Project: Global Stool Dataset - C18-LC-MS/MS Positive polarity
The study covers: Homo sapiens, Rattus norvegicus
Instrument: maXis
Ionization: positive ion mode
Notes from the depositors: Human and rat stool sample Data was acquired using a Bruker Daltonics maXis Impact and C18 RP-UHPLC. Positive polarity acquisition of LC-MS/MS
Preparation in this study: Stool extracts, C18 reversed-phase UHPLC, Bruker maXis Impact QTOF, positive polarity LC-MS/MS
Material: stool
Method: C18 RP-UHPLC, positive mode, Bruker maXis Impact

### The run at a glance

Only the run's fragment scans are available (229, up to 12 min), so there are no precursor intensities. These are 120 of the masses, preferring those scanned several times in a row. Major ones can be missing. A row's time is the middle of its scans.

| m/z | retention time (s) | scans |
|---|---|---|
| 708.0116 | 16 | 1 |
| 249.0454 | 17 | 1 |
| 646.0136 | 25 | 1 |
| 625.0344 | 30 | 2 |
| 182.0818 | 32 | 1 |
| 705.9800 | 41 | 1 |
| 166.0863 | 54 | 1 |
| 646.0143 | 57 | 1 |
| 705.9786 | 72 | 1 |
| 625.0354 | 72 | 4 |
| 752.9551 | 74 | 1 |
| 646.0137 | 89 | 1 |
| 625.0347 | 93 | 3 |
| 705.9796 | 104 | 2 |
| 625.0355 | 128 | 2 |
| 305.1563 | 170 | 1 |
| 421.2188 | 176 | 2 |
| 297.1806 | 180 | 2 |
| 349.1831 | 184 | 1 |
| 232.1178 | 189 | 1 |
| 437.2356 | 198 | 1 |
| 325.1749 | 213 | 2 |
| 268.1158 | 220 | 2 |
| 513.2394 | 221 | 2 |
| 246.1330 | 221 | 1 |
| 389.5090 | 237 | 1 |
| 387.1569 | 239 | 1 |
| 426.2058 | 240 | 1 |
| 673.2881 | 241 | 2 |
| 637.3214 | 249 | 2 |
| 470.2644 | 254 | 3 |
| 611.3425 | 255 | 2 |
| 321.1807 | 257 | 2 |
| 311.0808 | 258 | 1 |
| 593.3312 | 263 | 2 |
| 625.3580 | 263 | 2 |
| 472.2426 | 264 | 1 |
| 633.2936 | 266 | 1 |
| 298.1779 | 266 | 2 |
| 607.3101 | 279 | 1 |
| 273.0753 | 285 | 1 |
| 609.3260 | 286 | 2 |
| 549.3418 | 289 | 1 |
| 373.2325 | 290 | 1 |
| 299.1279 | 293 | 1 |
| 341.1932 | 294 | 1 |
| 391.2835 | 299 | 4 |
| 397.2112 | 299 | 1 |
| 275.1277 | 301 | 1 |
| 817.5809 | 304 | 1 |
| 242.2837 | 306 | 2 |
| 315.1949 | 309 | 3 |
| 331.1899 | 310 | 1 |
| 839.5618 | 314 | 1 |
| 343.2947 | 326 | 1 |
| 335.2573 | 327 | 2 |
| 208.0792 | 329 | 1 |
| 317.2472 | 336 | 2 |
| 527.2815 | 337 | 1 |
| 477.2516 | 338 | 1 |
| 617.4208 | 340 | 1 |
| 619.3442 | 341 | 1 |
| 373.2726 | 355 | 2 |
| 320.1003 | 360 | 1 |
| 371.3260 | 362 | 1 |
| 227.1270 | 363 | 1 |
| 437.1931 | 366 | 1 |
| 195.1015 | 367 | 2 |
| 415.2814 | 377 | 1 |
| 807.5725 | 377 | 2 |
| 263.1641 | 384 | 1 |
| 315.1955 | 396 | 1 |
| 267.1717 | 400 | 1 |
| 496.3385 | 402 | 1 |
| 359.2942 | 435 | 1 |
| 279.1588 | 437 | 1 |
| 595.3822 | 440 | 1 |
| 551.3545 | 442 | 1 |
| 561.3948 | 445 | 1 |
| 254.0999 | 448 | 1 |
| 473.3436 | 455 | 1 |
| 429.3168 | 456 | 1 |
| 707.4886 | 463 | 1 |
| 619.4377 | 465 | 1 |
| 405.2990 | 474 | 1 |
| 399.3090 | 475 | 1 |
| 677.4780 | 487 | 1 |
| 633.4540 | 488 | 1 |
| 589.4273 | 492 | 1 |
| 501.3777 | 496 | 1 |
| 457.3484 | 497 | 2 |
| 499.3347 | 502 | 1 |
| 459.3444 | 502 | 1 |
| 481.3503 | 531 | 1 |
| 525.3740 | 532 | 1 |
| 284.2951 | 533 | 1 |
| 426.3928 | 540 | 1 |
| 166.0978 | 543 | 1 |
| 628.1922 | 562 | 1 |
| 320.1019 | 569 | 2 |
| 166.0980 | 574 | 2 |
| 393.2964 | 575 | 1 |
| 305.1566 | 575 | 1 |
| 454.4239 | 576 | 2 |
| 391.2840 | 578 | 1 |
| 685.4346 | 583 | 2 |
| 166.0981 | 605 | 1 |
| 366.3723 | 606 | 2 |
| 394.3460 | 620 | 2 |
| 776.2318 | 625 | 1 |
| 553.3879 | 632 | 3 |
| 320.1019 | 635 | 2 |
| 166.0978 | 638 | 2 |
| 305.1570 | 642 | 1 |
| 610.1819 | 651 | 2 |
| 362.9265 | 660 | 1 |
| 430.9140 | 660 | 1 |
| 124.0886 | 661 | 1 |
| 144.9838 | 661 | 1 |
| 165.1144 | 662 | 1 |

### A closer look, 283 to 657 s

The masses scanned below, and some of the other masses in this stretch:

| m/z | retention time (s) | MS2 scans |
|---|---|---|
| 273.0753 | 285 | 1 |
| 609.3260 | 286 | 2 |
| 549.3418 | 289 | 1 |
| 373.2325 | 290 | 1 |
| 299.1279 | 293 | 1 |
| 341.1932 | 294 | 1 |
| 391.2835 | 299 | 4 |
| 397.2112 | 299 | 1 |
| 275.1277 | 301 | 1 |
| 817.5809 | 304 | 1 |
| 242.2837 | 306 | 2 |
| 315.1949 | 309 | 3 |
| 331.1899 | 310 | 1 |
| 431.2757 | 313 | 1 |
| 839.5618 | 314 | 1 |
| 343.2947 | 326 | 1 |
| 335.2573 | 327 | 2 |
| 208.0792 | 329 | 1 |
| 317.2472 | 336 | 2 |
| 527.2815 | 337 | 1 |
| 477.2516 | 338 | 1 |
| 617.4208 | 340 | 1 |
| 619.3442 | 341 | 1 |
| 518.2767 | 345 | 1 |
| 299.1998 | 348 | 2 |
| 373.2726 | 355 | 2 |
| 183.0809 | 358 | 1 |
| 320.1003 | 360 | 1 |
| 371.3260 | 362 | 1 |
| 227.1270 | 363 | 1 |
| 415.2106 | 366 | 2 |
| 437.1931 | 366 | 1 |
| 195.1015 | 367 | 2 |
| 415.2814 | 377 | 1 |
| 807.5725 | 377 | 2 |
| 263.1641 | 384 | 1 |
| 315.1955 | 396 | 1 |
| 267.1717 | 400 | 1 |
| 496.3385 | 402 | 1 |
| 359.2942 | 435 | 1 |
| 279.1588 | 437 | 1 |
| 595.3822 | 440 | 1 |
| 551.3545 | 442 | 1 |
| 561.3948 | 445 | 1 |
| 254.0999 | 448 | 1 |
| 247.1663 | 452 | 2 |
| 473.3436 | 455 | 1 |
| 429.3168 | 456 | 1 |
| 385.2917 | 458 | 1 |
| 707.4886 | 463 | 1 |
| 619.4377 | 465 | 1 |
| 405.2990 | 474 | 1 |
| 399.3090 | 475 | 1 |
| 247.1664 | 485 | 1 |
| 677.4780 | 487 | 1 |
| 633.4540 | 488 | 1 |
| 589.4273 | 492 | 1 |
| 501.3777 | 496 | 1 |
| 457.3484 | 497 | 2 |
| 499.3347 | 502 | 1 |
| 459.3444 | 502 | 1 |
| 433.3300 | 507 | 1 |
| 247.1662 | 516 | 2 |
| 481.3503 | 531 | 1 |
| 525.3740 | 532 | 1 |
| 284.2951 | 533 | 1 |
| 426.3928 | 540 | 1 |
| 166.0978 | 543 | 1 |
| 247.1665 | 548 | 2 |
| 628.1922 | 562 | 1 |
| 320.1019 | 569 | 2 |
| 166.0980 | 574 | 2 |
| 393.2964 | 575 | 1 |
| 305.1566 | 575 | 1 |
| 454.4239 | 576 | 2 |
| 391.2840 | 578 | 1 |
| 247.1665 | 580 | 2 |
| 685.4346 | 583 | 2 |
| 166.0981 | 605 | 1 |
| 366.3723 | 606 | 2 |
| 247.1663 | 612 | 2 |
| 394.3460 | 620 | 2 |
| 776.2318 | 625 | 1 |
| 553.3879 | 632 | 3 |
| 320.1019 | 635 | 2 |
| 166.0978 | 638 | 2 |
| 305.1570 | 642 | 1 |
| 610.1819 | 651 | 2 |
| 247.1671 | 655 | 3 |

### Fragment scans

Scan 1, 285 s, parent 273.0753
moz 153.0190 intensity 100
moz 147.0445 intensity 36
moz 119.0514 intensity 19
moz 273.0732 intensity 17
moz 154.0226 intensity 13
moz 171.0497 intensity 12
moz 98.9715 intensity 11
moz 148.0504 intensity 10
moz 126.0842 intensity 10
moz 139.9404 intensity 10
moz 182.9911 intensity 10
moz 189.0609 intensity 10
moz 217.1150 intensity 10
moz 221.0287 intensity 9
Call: Composition C15H13O5+; not identified further.
Annotated peaks: 147.0445 C9H7O2+ | 153.0190 C7H5O4+ | 273.0732 C15H13O5+ (precursor)

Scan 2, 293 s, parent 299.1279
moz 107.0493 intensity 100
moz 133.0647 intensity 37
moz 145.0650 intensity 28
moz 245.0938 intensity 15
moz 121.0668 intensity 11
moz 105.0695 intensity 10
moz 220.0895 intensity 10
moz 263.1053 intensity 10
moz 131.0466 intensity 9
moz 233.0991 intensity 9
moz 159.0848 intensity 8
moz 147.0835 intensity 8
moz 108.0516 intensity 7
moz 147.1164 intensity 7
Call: Composition C18H19O4+; not identified further.
Annotated peaks: 105.0695 C8H9+ | 107.0493 C7H7O+ | 133.0647 C9H9O+ | 145.0650 C10H9O+ | 147.1164 C11H15+ | 245.0938 C18H13O+ (loss of 3 H2O) | 263.1053 C18H15O2+ (loss of 2 H2O)
Candidates for C18H18O4 [M+H]+, with the chance of each: 28% Enterolactone, O=C1OCC(Cc2cccc(O)c2)C1Cc1cccc(O)c1 | 4% 3,4-bis[(4-hydroxyphenyl)methyl]oxolan-2-one, O=C1OCC(Cc2ccc(O)cc2)C1Cc1ccc(O)cc1 | 68% not listed

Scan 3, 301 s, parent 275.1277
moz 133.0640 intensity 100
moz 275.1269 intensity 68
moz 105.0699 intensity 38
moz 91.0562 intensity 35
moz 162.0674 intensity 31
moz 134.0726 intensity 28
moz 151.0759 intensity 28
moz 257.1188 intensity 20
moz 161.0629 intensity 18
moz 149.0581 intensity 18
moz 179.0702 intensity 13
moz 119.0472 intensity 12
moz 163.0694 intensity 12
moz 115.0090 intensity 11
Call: Composition C16H19O4+; not identified further.
Annotated peaks: 105.0699 C8H9+ | 133.0640 C9H9O+ | 149.0581 C9H9O2+ | 151.0759 C9H11O2+ | 179.0702 C10H11O3+ (loss of C6H8O) | 257.1188 C16H17O3+ (loss of H2O) | 275.1269 C16H19O4+ (precursor)

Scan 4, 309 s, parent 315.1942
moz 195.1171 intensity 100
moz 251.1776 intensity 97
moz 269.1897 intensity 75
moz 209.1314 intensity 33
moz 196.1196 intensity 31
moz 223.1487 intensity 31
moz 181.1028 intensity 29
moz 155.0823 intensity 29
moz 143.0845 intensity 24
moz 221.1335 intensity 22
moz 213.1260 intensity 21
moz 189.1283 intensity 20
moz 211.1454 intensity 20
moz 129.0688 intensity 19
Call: Composition C20H27O3+; not identified further.
Annotated peaks: 129.0688 C10H9+ | 143.0845 C11H11+ | 189.1283 C13H17O+ | 195.1171 C15H15+ | 209.1314 C16H17+ | 213.1260 C15H17O+ | 221.1335 C17H17+ | 223.1487 C17H19+ (loss of C3H8O3) | 251.1776 C19H23+ (loss of CH2O2 + H2O) | 269.1897 C19H25O+ (loss of CH2O2)
Candidates for C20H28O4 [M+H-H2O]+, with the chance of each: 10% CC(C)(O)c1ccc2c(c1)C(O)CC1C(C)(C(=O)O)CCCC21C | 4% CC(C)(O)c1ccc2c(c1)CCC1C(C)(C(=O)O)CCC(O)C21C | 3% 1beta,7beta-Dihydroxydehydroabietic acid, CC(C)c1ccc2c(c1)C(O)CC1C(C)(C(=O)O)CCC(O)C21C | 83% not listed

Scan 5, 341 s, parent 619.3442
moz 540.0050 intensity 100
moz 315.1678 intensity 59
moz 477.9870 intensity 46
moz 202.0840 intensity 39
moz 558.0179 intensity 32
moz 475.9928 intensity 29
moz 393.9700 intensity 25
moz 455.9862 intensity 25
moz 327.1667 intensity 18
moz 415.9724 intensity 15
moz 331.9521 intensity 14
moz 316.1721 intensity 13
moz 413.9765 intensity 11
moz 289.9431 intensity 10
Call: Ion formula probably C33H48N4NaO6+. The call may need more than this one scan. Some main peaks are unassigned, so the spectrum may be mixed.

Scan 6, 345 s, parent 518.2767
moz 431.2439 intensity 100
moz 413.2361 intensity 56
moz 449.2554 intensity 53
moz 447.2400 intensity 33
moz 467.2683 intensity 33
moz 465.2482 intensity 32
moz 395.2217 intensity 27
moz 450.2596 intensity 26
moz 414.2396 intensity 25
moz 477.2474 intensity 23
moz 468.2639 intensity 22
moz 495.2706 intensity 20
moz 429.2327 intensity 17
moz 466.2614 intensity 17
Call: Candidate ion formulas, none certain: C29H41KN3O3+ 0.57. If right, neutral C29H41N3O3, [M+K]+. If C29H41KN3O3+: fragment formulas: 477.2474 C27H38KN2O3+, 468.2639 C25H39KN3O3+, 465.2482 C26H38KN2O3+, 449.2554 C26H38KN2O2+, 447.2400 C26H36KN2O2+, 431.2439 C26H36KN2O+, 429.2327 C26H34KN2O+, 413.2361 C26H34KN2+. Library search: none.

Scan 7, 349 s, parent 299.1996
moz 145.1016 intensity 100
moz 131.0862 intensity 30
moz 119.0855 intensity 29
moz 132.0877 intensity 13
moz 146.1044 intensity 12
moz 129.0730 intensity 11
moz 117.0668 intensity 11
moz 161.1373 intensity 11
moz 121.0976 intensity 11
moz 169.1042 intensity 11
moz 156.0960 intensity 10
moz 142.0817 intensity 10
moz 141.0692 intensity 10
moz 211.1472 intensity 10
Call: Ion formula probably C20H27O2+.
Annotated peaks: 119.0855 C9H11+ | 131.0862 C10H11+ | 141.0692 C11H9+ | 145.1016 C11H13+ | 211.1472 C16H19+ (loss of C4H8O2)

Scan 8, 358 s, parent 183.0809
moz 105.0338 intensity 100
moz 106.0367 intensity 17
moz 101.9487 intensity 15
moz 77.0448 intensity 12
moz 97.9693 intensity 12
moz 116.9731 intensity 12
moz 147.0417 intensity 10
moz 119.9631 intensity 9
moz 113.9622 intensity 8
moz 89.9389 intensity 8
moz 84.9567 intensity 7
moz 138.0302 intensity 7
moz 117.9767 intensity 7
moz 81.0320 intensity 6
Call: [M+H]+ of C13H10O; best candidate, uncertain: Benzophenone, O=C(c1ccccc1)c1ccccc1. Class: Benzene and substituted derivatives.
Annotated peaks: 81.0320 C5H5O+ | 105.0338 C7H5O+ (loss of C6H6)
Candidates for C13H10O [M+H]+, with the chance of each: 58% Benzophenone, O=C(c1ccccc1)c1ccccc1 | 42% not listed

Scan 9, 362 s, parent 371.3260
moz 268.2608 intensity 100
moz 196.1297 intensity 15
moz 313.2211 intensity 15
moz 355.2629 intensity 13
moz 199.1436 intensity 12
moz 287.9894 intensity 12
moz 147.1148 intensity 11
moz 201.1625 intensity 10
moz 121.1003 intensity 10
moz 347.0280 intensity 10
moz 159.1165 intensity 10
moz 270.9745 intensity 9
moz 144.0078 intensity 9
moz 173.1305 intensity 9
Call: Ion formula probably C21H43N2O3+.
Annotated peaks: 121.1003 C9H13+ | 159.1165 C12H15+ | 199.1436 C10H19N2O2+ | 201.1625 C15H21+ | 268.2608 C17H34NO+

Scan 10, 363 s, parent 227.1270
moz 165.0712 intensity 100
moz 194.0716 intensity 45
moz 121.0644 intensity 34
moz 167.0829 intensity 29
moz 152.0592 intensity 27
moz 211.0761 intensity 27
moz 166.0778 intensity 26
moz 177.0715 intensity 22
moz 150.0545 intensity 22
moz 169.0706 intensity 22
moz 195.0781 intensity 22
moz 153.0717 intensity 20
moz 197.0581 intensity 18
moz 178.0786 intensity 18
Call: No confident formula. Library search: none.

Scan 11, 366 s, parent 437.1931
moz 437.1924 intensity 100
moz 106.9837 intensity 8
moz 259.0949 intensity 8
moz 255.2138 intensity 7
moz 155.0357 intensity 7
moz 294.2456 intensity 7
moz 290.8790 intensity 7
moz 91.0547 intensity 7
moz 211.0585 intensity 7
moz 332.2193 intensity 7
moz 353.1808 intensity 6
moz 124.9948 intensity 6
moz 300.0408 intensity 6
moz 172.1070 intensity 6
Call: Ion formula probably C24H30NaO6+. Another ion of the same compound would help confirm this.

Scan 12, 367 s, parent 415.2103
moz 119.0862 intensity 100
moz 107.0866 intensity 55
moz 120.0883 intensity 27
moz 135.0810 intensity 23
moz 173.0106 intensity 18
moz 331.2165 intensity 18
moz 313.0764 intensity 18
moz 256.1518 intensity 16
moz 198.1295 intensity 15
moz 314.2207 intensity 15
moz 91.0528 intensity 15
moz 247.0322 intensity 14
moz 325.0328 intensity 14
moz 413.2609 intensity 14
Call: Ion formula probably C24H31O6+. Some main peaks are unassigned, so the spectrum may be mixed.

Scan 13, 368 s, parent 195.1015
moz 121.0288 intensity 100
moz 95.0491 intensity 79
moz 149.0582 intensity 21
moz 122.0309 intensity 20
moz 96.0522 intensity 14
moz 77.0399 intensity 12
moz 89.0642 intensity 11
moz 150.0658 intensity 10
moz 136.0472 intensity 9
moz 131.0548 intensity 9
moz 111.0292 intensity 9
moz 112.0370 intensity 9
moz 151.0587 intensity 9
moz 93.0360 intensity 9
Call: Ion C11H15O3+, likely [M+H]+ of C11H14O3; structure open. Class: Benzene and substituted derivatives.
Annotated peaks: 95.0491 C6H7O+ | 121.0288 C7H5O2+ (loss of C4H10O) | 149.0582 C9H9O2+ (loss of C2H6O)
Candidates for C11H14O3 [M+H]+, with the chance of each: 28% Butyl paraben, CCCCOC(=O)c1ccc(O)cc1 | 7% butyl 6-oxocyclohexa-1,3-diene-1-carboxylate, CCCCOC(=O)C1=CC=CCC1=O | 65% not listed

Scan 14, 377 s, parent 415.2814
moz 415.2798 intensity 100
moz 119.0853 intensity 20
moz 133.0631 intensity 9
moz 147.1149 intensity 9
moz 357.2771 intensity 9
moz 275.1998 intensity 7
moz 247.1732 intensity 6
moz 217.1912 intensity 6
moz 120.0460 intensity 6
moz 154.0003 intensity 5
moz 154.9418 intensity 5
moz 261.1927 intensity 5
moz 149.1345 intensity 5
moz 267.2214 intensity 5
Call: Ion formula probably C24H40NaO4+.
Annotated peaks: 119.0853 C9H11+ | 415.2798 C24H40NaO4+ (precursor)
Candidates for C24H40O4 [M+Na]+, with the chance of each: 8% Deoxycholic acid, CC(CCC(=O)O)C1CCC2C3CCC4CC(O)CCC4(C)C3CC(O)C12C | 3% ChenoDeoxyCholic acid, CC(CCC(=O)O)C1CCC2C3C(O)CC4CC(O)CCC4(C)C3CCC12C | 89% not listed

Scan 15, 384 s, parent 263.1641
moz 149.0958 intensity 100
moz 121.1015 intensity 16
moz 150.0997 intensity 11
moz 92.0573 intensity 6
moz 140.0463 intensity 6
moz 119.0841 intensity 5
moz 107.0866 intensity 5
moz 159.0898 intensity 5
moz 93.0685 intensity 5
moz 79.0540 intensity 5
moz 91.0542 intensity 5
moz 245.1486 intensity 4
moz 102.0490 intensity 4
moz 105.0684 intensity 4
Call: Ion C16H23O3+, likely [M+H]+ of C16H22O3; structure open.
Annotated peaks: 79.0540 C6H7+ | 91.0542 C7H7+ | 93.0685 C7H9+ | 105.0684 C8H9+ | 107.0866 C8H11+ | 119.0841 C9H11+ | 121.1015 C9H13+ | 149.0958 C10H13O+

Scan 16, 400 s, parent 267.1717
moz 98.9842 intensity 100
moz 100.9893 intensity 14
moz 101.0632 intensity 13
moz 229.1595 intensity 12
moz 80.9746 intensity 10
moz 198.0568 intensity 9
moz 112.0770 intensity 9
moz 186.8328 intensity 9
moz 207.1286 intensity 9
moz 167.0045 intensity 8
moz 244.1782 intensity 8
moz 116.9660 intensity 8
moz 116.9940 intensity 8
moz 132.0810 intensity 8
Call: Ion formula probably C12H28O4P+.
Annotated peaks: 80.9746 H2O3P+ | 98.9842 H4O4P+

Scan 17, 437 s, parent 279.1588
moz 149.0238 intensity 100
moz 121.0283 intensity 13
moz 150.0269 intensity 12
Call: [M+H]+ of C16H22O4; a weak lead is Dibutyl phthalate, CCCCOC(=O)c1ccccc1C(=O)OCCCC or something close to it. Class: Benzene and substituted derivatives.
Annotated peaks: 121.0283 C7H5O2+ | 149.0238 C8H5O3+

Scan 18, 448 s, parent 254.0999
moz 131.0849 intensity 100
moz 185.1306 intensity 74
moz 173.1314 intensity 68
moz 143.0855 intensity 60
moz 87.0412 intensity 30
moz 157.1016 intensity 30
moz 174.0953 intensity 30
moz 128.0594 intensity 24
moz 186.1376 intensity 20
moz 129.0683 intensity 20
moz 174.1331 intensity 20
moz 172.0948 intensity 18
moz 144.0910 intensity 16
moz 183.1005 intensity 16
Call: By mass alone: 143.0855 C11H11+. No confident formula. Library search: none.

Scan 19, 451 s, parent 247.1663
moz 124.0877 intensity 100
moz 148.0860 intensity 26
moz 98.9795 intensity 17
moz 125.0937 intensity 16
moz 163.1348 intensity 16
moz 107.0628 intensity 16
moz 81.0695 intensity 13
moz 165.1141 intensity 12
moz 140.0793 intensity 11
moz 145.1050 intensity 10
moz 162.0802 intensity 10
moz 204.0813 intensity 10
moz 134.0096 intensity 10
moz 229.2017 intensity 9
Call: Ion formula probably C12H19N6+. A better scan would help confirm this.
Annotated peaks: 81.0695 C6H9+ | 124.0877 C6H10N3+ | 148.0860 C8H10N3+ (loss of C4H9N3) | 165.1141 C8H13N4+ (loss of C4H6N2)

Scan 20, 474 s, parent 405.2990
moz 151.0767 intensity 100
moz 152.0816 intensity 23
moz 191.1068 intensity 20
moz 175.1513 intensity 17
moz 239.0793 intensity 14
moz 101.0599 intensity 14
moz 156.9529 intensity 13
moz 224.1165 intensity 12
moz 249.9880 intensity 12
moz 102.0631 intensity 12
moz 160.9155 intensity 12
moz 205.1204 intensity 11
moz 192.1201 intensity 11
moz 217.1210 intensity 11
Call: Ion formula probably C25H41O4+. Some main peaks are unassigned, so the spectrum may be mixed.

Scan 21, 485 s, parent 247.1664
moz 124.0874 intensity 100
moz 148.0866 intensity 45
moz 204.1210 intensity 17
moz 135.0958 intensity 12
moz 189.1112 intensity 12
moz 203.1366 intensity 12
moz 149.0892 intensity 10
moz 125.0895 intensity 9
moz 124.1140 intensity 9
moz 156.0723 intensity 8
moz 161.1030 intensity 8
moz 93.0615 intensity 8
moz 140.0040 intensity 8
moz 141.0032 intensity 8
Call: Ion formula probably C12H19N6+. A better scan would help confirm this.
Annotated peaks: 124.0874 C6H10N3+ | 148.0866 C8H10N3+ (loss of C4H9N3)

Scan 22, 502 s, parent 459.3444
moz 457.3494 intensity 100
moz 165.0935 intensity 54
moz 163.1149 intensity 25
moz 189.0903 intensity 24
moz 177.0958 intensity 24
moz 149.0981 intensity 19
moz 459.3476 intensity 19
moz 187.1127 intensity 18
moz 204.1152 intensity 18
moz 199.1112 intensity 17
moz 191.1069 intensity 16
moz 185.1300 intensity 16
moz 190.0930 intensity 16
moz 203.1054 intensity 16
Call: Ion formula probably C29H47O4+. A better scan would help confirm this. Some main peaks are unassigned, so the spectrum may be mixed.

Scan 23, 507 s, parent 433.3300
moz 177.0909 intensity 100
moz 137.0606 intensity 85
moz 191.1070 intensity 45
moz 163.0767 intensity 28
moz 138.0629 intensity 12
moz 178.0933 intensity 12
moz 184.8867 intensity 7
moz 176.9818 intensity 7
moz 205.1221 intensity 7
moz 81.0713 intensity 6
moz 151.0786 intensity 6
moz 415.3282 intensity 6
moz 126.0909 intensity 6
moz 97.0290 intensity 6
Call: Ion C27H45O4+, likely [M+H]+ of C27H44O4; structure open.
Annotated peaks: 97.0290 C5H5O2+ | 137.0606 C8H9O2+ | 177.0909 C11H13O2+ | 191.1070 C12H15O2+ | 205.1221 C13H17O2+
Candidates for C27H44O4 [M+H]+, with the chance of each: 40% Cc1cc(O)cc2c1OC(C)(CCCC(C)CCCC(C)CCCC(C)C(=O)O)CC2 | 60% not listed

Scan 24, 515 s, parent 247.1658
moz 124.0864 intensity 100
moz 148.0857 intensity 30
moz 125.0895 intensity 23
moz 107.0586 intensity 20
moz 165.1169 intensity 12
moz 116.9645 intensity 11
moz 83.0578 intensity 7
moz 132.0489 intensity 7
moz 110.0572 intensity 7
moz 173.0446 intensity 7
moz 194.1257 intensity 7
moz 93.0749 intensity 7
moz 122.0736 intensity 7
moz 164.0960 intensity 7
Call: Ion formula probably C11H23N2O4+. Some main peaks are unassigned, so the spectrum may be mixed.

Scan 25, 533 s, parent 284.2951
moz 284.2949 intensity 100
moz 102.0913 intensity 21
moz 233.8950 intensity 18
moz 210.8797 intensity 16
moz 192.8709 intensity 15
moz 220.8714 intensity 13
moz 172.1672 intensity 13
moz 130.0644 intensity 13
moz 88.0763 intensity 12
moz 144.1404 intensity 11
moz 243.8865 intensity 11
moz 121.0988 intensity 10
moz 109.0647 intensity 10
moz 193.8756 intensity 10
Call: Ion formula probably C18H38NO+.

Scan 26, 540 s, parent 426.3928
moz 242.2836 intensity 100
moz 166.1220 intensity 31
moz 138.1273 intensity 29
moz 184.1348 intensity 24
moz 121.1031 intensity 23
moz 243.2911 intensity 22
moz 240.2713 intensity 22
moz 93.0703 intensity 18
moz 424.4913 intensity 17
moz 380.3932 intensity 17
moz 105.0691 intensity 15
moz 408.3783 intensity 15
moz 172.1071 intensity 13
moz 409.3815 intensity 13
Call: Ion formula probably C26H52NO3+.

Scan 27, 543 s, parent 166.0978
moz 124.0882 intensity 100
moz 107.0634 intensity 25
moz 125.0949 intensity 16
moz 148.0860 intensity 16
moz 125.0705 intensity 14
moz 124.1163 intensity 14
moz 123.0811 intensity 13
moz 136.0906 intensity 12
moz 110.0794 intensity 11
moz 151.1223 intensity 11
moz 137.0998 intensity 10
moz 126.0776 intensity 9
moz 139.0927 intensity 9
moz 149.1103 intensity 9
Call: Ion formula probably C8H12N3O+.

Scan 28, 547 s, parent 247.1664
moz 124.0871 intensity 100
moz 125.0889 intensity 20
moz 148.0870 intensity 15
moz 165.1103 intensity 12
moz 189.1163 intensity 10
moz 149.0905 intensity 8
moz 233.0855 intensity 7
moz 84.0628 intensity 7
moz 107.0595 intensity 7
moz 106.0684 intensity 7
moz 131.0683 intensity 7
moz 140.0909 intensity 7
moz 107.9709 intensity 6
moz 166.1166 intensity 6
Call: Ion formula probably C11H23N2O4+.
Annotated peaks: 107.0595 C6H7N2+ | 149.0905 C5H13N2O3+ (loss of C6H10O) | 165.1103 C7H17O4+ (loss of C4H6N2)

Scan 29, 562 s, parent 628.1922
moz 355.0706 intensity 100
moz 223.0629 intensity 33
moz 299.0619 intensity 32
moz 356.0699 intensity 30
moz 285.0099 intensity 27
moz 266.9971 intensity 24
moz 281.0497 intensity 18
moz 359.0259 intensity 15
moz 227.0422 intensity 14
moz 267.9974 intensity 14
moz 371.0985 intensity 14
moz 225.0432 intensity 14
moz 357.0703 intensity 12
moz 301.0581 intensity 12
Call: No confident formula. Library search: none.

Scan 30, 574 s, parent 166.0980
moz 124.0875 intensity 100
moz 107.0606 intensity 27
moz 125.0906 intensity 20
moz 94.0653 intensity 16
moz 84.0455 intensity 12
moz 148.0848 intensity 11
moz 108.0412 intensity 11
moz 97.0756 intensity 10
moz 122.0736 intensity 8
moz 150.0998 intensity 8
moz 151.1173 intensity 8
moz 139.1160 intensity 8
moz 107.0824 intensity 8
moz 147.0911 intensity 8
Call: Ion formula probably C8H12N3O+.
Annotated peaks: 84.0455 C4H6NO+ (loss of C4H6N2) | 94.0653 C6H8N+ (loss of C2H4N2O) | 97.0756 C5H9N2+ (loss of C3H3NO) | 107.0606 C6H7N2+ (loss of C2H5NO) | 124.0875 C6H10N3+ (loss of C2H2O)
Candidates for C8H11N3O [M+H]+, with the chance of each: 4% CC(=O)Nc1nc(N)ccc1C (in silico) | 3% CC(=O)NC1CC1c1cnc[nH]1 (in silico) | 3% CC(=O)Nc1ccc(C)c(N)n1 (in silico) | 90% not listed

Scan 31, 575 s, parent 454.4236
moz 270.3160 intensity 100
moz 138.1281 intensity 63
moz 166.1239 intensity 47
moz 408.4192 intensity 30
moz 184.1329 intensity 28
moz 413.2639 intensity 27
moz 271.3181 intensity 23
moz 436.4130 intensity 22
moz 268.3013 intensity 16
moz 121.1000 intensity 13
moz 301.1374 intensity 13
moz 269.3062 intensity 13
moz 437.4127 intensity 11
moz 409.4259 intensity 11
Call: [M+H]+ of C28H55NO3; a weak lead is 10-(octadecylamino)-10-oxodecanoic acid, CCCCCCCCCCCCCCCCCCNC(=O)CCCCCCCCC(=O)O or something close to it. Class: Fatty Acyls.
Annotated peaks: 121.1000 C9H13+ | 138.1281 C9H16N+ | 184.1329 C10H18NO2+ | 268.3013 C18H38N+ | 270.3160 C18H40N+ | 408.4192 C27H54NO+ (loss of CH2O2) | 436.4130 C28H54NO2+ (loss of H2O)

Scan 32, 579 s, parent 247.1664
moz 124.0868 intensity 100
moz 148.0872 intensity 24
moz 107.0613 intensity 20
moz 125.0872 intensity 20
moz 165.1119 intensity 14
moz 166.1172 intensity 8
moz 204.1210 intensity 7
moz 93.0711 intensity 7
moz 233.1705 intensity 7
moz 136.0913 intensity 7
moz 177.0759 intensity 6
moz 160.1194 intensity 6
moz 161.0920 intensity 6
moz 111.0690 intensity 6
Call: Composition C12H19N6+; not identified further. A better scan would help confirm this.
Annotated peaks: 107.0613 C6H7N2+ | 124.0868 C6H10N3+ | 148.0872 C8H10N3+ (loss of C4H9N3) | 165.1119 C8H13N4+ (loss of C4H6N2)

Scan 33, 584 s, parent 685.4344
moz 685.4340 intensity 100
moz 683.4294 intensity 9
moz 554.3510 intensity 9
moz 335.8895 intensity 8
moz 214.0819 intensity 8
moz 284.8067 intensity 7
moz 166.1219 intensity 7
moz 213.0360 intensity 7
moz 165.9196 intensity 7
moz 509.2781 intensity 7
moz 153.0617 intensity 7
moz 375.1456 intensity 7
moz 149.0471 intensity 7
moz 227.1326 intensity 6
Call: Composition C42H63NaO4P+; not identified further. Another ion of the same compound would help confirm this.

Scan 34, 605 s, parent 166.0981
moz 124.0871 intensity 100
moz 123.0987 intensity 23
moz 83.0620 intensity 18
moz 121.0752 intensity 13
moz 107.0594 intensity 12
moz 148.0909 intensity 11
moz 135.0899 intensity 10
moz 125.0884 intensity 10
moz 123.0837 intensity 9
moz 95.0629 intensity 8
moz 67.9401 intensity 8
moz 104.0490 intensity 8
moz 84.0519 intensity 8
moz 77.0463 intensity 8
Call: Ion formula probably C8H12N3O+.
Annotated peaks: 104.0490 C7H6N+ (loss of CH6N2O) | 107.0594 C6H7N2+ (loss of C2H5NO) | 121.0752 C7H9N2+ (loss of CH3NO) | 124.0871 C6H10N3+ (loss of C2H2O)

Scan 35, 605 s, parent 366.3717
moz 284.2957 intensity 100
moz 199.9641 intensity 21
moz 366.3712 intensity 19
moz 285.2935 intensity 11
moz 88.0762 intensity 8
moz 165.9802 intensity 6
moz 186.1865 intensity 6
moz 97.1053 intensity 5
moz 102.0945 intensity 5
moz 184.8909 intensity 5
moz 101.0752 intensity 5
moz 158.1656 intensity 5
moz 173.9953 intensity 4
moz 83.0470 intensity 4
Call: Ion C24H48NO+, likely [M+H]+ of C24H47NO; structure open.
Annotated peaks: 88.0762 C4H10NO+ | 284.2957 C18H38NO+ (loss of C6H10) | 366.3712 C24H48NO+ (precursor)

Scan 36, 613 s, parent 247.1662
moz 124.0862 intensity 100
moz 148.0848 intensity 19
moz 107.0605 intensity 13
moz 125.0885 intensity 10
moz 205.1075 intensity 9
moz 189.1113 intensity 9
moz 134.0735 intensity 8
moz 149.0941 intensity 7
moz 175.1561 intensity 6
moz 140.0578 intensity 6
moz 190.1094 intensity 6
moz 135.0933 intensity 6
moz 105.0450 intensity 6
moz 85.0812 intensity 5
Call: Composition C12H19N6+; not identified further. A better scan would help confirm this.
Annotated peaks: 105.0450 C6H5N2+ | 107.0605 C6H7N2+ | 124.0862 C6H10N3+ | 190.1094 C9H12N5+ (loss of C3H7N)

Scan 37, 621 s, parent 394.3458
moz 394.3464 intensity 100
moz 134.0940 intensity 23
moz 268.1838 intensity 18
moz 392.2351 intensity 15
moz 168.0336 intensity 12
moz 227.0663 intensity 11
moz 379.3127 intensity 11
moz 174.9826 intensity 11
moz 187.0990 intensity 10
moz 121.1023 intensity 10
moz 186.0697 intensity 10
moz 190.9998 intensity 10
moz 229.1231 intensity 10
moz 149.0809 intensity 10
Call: Composition C28H44N+; not identified further. A better scan would help confirm this.

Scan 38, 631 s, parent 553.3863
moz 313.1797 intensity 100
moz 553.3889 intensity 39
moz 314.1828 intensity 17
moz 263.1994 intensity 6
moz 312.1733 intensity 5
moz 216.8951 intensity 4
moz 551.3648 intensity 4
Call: Ion formula probably C30H58NaO5S+. A better scan would help confirm this.
Annotated peaks: 313.1797 C15H30NaO3S+ | 553.3889 C30H58NaO5S+ (precursor)
Candidates for C30H58O5S [M+Na]+, with the chance of each: 24% Didodecyl 3,3'-sulphinylbispropionate, CCCCCCCCCCCCOC(=O)CC[S+]([O-])CCC(=O)OCCCCCCCCCCCC | 76% not listed

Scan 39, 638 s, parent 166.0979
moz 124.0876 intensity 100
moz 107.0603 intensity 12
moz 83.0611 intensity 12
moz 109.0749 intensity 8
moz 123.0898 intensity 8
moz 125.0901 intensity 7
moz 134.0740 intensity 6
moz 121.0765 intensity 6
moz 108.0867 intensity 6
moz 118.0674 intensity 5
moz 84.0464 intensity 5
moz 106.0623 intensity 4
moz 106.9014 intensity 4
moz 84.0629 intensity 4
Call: Ion C8H12N3O+, likely [M+H]+ of C8H11N3O; structure open.
Annotated peaks: 83.0611 C4H7N2+ (loss of C4H5NO) | 107.0603 C6H7N2+ (loss of C2H5NO) | 109.0749 C6H9N2+ (loss of C2H3NO) | 121.0765 C7H9N2+ (loss of CH3NO) | 124.0876 C6H10N3+ (loss of C2H2O)
Candidates for C8H11N3O [M+H]+, with the chance of each: 6% CC(=O)Nc1nc(N)ccc1C (in silico) | 5% CC(=O)Nc1ccc(C)c(N)n1 (in silico) | 3% CC(=O)Nc1cc(C)cc(N)n1 (in silico) | 86% not listed

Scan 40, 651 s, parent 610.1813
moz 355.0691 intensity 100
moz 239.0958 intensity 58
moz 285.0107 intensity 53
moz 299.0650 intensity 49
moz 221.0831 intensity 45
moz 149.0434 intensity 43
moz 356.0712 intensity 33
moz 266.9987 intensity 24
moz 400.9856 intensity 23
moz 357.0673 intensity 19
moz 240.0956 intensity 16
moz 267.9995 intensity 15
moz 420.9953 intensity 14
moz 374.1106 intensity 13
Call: Ion formula probably C27H32NO15+. A better scan would help confirm this.
Annotated peaks: 149.0434 C5H9O5+ | 266.9987 C7H7O11+ | 357.0673 C11H17O13+

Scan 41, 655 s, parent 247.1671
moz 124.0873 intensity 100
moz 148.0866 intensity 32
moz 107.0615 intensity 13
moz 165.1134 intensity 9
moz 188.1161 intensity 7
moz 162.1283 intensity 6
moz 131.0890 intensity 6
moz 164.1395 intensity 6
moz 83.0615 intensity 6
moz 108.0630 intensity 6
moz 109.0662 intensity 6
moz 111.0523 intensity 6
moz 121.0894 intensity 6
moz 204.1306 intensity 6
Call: Composition C16H23O2+; not identified further. A better scan would help confirm this.

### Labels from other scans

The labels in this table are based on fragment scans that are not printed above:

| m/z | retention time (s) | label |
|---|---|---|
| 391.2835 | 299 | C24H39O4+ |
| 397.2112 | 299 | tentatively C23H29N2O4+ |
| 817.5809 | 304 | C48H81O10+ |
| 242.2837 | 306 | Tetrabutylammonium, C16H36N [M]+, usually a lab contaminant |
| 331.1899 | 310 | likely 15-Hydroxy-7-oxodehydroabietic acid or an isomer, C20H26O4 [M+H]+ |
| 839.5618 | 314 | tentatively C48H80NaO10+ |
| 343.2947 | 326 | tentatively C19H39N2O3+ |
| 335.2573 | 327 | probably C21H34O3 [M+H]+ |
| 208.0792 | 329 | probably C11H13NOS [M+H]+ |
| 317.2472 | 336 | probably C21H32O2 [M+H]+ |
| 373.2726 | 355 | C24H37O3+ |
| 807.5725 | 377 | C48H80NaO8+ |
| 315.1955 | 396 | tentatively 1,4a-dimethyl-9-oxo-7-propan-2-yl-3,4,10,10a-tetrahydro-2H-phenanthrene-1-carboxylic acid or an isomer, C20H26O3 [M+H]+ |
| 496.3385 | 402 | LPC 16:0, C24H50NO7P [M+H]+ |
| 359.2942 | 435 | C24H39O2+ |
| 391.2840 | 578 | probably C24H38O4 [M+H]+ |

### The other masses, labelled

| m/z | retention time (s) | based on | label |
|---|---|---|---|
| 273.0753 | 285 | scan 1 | C15H13O5+ |
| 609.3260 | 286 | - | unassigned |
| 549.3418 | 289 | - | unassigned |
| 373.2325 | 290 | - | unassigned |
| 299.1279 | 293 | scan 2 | C18H19O4+ |
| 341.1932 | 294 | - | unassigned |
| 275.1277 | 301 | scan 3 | C16H19O4+ |
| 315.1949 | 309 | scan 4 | C20H27O3+ |
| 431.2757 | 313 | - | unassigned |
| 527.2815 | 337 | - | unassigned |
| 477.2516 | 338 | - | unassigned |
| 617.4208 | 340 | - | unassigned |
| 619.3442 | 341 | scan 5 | tentatively C33H48N4NaO6+ (the spectrum may be mixed) |
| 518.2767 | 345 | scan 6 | unassigned |
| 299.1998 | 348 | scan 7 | tentatively C20H27O2+ |
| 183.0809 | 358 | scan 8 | tentatively Benzophenone, C13H10O [M+H]+, usually a lab contaminant |
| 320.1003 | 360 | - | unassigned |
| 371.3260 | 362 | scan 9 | tentatively C21H43N2O3+ |
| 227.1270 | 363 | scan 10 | unassigned |
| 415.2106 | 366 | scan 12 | tentatively C24H31O6+ (the spectrum may be mixed) |
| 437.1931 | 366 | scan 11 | tentatively C24H30NaO6+ |
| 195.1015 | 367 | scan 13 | probably C11H14O3 [M+H]+ |
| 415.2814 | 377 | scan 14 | tentatively C24H40NaO4+ |
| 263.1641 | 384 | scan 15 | probably C16H22O3 [M+H]+ |
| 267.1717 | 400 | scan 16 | tentatively C12H28O4P+ |
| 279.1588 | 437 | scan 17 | tentatively Dibutyl phthalate or an isomer, C16H22O4 [M+H]+, usually a lab contaminant |
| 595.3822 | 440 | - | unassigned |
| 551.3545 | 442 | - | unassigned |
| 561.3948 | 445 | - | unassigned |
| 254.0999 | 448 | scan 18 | unassigned |
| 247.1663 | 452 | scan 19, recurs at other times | tentatively C12H19N6+ (perhaps background, or a peak's tail) |
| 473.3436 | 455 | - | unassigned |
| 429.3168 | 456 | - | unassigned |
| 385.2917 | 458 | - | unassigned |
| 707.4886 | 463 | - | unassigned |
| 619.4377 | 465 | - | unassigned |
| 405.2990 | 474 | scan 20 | tentatively C25H41O4+ (the spectrum may be mixed) |
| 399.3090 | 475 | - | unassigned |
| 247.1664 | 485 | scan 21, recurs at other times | tentatively C12H19N6+ (perhaps background, or a peak's tail) |
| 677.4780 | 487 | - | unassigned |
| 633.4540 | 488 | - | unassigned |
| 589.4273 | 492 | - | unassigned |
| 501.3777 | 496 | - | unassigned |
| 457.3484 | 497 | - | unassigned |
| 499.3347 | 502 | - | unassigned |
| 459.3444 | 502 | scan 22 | tentatively C29H47O4+ (the spectrum may be mixed) |
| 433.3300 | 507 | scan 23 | probably C27H44O4 [M+H]+ |
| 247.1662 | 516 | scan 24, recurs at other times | tentatively C11H23N2O4+ (the spectrum may be mixed) (perhaps background, or a peak's tail) |
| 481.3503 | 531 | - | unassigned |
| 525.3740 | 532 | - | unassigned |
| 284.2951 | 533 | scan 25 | tentatively C18H38NO+ |
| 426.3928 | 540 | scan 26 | tentatively C26H52NO3+ |
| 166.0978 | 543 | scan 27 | tentatively C8H12N3O+ |
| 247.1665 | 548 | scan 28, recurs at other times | tentatively C11H23N2O4+ (perhaps background, or a peak's tail) |
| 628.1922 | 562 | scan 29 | unassigned |
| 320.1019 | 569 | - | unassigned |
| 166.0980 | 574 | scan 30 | tentatively C8H12N3O+ |
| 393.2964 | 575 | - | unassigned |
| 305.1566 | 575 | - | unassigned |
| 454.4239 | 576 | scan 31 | tentatively 10-(octadecylamino)-10-oxodecanoic acid or an isomer, C28H55NO3 [M+H]+, usually a lab contaminant |
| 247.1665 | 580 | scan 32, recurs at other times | probably C12H19N6+ (perhaps background, or a peak's tail) |
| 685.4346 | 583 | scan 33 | probably C42H63NaO4P+ |
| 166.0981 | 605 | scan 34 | tentatively C8H12N3O+ |
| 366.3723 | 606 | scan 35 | probably C24H47NO [M+H]+ |
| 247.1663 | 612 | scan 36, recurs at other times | probably C12H19N6+ (perhaps background, or a peak's tail) |
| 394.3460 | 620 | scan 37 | probably C28H44N+ |
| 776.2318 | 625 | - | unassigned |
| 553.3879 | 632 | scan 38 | tentatively C30H58NaO5S+ |
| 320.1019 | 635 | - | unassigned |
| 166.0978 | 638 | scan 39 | probably C8H11N3O [M+H]+ |
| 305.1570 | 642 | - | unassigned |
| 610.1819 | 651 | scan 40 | tentatively C27H32NO15+ |
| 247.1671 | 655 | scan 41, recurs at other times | probably C16H23O2+ (perhaps background, or a peak's tail) |